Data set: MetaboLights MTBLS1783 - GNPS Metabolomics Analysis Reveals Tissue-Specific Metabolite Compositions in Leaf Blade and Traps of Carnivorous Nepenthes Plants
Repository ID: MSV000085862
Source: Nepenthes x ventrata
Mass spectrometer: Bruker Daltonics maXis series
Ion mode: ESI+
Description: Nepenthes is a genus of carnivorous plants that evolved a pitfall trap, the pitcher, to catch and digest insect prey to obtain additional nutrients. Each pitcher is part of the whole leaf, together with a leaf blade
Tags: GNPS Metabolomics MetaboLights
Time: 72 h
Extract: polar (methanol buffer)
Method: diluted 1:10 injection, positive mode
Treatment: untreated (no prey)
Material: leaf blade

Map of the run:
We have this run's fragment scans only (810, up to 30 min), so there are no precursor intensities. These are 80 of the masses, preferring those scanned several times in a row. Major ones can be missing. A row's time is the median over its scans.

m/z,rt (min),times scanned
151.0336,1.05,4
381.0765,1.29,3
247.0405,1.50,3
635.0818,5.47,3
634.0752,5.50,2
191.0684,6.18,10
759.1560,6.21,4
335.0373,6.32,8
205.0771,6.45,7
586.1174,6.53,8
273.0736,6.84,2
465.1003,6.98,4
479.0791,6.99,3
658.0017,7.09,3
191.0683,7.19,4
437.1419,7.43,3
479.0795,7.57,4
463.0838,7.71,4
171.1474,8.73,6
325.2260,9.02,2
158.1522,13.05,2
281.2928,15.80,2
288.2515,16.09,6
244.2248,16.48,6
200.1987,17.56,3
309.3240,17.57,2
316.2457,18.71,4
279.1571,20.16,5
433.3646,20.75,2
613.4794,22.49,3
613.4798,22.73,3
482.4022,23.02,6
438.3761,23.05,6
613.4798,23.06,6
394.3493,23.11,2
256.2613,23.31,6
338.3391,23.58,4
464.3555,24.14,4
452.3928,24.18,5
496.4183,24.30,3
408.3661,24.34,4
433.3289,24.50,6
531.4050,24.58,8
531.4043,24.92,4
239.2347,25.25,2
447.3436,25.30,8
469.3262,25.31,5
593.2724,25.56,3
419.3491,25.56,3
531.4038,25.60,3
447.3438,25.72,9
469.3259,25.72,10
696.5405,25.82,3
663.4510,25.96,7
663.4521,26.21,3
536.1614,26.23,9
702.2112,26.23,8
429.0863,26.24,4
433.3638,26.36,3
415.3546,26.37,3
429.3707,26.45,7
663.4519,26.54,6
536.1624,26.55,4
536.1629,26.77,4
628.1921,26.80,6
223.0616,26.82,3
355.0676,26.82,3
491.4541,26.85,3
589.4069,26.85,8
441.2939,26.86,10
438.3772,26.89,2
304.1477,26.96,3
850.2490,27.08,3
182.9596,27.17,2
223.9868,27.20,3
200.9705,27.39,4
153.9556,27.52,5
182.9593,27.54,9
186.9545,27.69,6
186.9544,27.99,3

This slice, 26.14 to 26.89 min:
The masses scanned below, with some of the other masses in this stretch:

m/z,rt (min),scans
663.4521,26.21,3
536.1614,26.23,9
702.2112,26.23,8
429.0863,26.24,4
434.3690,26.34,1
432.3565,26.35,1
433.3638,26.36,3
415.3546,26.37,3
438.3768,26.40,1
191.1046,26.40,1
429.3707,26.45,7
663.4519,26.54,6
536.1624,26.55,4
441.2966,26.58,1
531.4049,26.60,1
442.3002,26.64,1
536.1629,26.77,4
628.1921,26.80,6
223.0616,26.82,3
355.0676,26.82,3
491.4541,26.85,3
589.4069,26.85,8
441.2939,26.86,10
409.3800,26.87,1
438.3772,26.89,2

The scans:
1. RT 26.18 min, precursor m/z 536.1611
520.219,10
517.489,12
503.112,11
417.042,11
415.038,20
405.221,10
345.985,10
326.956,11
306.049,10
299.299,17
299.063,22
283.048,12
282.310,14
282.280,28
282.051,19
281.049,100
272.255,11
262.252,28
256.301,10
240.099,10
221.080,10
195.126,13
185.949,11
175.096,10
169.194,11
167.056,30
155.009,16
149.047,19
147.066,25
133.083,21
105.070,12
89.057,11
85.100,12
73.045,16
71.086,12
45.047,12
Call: Low-mass fragments fit 169.194 C12H25+, 105.070 C8H9+, 85.100 C6H13+, 71.086 C5H11+.

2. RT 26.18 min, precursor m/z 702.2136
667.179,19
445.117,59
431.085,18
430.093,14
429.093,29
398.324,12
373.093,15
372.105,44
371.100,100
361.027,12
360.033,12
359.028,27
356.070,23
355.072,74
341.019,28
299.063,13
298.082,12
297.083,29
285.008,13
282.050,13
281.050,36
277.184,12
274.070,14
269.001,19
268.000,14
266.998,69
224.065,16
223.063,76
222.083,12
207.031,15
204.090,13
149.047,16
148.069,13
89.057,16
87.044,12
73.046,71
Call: Losses from the precursor: H2O + NH3 to 667.179. Low-mass fragments fit 87.044 C4H7O2+.

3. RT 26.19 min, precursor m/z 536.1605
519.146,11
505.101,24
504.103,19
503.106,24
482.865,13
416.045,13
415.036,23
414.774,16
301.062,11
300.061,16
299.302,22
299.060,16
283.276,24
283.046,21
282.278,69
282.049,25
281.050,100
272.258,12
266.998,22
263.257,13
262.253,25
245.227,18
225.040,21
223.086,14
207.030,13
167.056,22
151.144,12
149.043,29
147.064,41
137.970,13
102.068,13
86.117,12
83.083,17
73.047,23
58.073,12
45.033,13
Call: Low-mass fragments fit 45.033 C2H5O+.

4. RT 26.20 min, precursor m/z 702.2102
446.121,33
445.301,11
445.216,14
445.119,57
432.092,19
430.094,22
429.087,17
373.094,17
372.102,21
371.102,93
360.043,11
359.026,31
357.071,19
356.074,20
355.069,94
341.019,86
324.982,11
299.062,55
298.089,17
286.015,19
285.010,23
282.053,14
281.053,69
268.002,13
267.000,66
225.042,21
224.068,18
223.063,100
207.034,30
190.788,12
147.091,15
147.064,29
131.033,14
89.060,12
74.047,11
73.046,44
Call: Low-mass fragments fit 147.091 C9H11N2+, 89.060 C4H9O2+.

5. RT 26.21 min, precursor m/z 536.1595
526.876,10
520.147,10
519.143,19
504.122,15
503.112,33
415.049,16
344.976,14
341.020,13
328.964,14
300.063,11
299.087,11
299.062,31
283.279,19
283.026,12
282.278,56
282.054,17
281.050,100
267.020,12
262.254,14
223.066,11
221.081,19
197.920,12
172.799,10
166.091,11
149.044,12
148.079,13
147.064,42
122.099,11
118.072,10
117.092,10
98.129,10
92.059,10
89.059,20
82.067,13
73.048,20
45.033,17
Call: Low-mass fragments fit 117.092 C6H13O2+, 89.059 C4H9O2+, 45.033 C2H5O+.

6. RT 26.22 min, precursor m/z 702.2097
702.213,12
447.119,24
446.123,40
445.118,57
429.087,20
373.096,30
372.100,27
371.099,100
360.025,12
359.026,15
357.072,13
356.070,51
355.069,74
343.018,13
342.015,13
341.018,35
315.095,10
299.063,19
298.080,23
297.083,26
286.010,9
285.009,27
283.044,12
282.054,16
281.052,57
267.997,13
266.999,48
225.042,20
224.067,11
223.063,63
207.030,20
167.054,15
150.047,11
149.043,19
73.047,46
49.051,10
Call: Unknown.

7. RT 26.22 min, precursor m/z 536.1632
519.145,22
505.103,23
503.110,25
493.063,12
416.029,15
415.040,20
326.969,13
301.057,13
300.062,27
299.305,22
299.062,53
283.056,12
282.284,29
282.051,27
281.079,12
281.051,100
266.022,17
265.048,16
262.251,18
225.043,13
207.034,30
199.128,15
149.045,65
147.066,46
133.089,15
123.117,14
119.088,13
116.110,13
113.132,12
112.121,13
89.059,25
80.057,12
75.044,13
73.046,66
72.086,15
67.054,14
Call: Low-mass fragments fit 123.117 C9H15+, 113.132 C8H17+, 89.059 C4H9O2+, 75.044 C3H7O2+, 67.054 C5H7+.

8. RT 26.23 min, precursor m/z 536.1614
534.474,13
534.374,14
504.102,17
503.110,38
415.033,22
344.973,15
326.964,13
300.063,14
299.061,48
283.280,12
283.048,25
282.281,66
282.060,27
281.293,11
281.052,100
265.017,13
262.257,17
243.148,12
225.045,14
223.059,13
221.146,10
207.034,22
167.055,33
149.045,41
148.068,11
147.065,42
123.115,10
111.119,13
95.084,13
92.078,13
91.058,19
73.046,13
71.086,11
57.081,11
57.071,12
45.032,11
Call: Low-mass fragments fit 71.086 C5H11+, 57.071 C4H9+, 45.032 C2H5O+.

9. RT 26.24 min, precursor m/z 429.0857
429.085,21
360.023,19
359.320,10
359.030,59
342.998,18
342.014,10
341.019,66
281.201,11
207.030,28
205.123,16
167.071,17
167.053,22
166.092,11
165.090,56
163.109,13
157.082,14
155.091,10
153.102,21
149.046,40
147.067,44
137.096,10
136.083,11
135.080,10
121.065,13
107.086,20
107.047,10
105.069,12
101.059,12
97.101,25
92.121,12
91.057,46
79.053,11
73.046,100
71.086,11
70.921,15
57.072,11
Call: Likely siloxane background ion. A better scan would help confirm this.

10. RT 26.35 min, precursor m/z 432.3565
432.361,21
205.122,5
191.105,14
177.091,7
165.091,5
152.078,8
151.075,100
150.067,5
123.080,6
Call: Candidate ion formulas, none certain: C26H46N3O2+, score 0.86. If right, neutral C26H45N3O2, [M+H]+. Assuming C26H46N3O2+: assigned product ions: 205.122 C13H17O2+, 177.091 C11H13O2+, 165.091 C10H13O2+, 151.075 C9H11O2+, 123.080 C8H11O+.

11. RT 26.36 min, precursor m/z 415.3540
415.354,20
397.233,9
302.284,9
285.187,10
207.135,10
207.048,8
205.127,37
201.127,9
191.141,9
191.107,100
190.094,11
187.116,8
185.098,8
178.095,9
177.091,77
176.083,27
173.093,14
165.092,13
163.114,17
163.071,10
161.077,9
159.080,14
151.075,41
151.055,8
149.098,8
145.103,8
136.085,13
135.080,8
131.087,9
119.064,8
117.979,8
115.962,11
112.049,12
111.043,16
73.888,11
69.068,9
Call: Composition C28H47O2+; not identified further. A better scan would help confirm this.
Peak formulas, by exact mass: 415.354 C28H47O2+ precursor; 201.127 C14H17O+; 191.107 C12H15O2+; 177.091 C11H13O2+; 176.083 C11H12O2+•; 159.080 C11H11O+; 151.075 C9H11O2+; 135.080 C9H11O+; 111.043 C6H7O2+; 69.068 C5H9+
Candidates for C28H46O2 [M+H]+, with the chance of each: CC(C)=CCCC(C)CCCC(C)CCCC1(C)CCc2c(C)c(O)cc(C)c2O1 (7%); CC(=CCCC(C)CCCC1(C)CCc2cc(O)c(C)c(C)c2O1)CCCC(C)C (7%); CC(C)=CCCC(C)CCCC(C)CCCC1(C)CCc2cc(O)c(C)c(C)c2O1 (6%); CC(=CCCC(C)CCCC1(C)CCc2c(C)c(O)cc(C)c2O1)CCCC(C)C (6%); CC(=CCC1=CC(=O)C(C)=C(C)C1=O)CCCC(C)CCCC(C)CCCC(C)C (5%); not listed (69%)

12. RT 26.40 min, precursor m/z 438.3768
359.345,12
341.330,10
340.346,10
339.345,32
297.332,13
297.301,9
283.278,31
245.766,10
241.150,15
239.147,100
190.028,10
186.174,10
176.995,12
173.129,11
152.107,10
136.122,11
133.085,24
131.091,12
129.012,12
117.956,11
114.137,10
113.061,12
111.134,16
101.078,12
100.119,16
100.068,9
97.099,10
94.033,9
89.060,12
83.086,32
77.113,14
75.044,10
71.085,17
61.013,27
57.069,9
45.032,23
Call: Low-mass fragments fit 152.107 C9H14NO+, 89.060 C4H9O2+, 83.086 C6H11+, 75.044 C3H7O2+, 71.085 C5H11+, 57.069 C4H9+.

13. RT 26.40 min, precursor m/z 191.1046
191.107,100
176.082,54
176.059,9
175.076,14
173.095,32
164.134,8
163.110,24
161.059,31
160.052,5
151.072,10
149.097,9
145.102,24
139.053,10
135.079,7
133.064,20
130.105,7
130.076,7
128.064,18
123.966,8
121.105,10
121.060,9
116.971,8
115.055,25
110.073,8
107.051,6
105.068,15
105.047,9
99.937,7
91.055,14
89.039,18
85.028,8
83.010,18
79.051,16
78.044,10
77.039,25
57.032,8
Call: Best ion formula, uncertain: C12H15O2+. May be an in-source fragment.
Peak formulas, by exact mass: 191.107 C12H15O2+ precursor; 176.082 C11H12O2+•; 175.076 C11H11O2+ loss of CH4; 173.095 C12H13O+ loss of H2O; 163.110 C11H15O+ loss of CO; 161.059 C10H9O2+ loss of C2H6; 149.097 C10H13O+ loss of C2H2O; 145.102 C11H13+ loss of CH2O2; 139.053 C11H7+; 135.079 C9H11O+ loss of C3H4O; 133.064 C9H9O+ loss of C3H6O; 91.055 C7H7+; 89.039 C7H5+; 85.028 C4H5O2+; 77.039 C6H5+; 57.032 C3H5O+

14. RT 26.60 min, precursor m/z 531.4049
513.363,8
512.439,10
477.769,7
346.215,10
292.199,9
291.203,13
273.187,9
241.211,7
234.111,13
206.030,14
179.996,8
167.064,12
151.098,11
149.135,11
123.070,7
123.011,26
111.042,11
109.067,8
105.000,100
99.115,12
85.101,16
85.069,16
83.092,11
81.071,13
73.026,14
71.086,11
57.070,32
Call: [M+H]+ of C30H58O5S; probably CCCCCCCCCCCCOC(=O)CCSCCC(=O)OCCCCCCC(O)CCCCC or a near isomer. Likely class: Carboxylic acids and derivatives.
Peak formulas, by exact mass: 273.187 C15H29O2S+; 123.011 C3H7O3S+; 105.000 C3H5O2S+; 99.115 C7H15+; 85.101 C6H13+; 81.071 C6H9+; 71.086 C5H11+; 57.070 C4H9+

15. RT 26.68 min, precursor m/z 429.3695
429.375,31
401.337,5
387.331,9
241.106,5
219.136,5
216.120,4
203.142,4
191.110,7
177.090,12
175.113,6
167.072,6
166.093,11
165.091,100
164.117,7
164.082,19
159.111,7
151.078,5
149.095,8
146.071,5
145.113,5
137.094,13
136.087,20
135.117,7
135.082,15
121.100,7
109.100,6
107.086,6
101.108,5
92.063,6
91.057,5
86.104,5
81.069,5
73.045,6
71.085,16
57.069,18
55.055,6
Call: Best ion formula, uncertain: C29H49O2+.
Peak formulas, by exact mass: 429.375 C29H49O2+ precursor; 219.136 C14H19O2+; 203.142 C14H19O+; 177.090 C11H13O2+; 165.091 C10H13O2+; 164.082 C10H12O2+•; 149.095 C10H13O+; 136.087 C9H12O+•; 135.117 C10H15+; 121.100 C9H13+; 109.100 C8H13+; 107.086 C8H11+; 81.069 C6H9+; 71.085 C5H11+; 57.069 C4H9+; 55.055 C4H7+

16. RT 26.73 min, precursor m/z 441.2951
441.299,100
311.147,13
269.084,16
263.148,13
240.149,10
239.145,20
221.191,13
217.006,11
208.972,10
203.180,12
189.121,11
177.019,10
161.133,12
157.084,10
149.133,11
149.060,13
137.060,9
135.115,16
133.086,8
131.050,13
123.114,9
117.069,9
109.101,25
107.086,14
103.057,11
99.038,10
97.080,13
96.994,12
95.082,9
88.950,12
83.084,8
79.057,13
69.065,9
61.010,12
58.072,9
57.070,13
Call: Best ion formula, uncertain: C28H41O4+. A better scan would help confirm this.

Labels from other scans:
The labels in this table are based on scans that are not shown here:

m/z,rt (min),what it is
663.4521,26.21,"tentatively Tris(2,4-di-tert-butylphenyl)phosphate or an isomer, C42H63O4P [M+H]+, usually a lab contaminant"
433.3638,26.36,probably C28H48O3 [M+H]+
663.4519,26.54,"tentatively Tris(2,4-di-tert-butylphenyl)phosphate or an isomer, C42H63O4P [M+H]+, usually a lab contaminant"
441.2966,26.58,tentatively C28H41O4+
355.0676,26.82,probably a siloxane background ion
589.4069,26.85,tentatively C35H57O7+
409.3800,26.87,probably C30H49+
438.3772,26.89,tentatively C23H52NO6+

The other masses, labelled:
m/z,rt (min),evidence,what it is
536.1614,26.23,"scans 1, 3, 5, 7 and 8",no label
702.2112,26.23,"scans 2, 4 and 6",no label
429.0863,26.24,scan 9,probably a siloxane background ion
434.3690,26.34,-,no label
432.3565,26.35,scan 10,no label
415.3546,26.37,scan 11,probably C28H47O2+
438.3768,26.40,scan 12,no label
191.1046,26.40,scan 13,tentatively C12H15O2+
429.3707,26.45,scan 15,tentatively C29H49O2+
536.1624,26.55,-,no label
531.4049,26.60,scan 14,"likely CCCCCCCCCCCCOC(=O)CCSCCC(=O)OCCCCCCC(O)CCCCC or an isomer, C30H58O5S [M+H]+, usually a lab contaminant"
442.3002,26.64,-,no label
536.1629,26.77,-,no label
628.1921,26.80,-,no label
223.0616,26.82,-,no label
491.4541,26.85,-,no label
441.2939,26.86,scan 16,tentatively C28H41O4+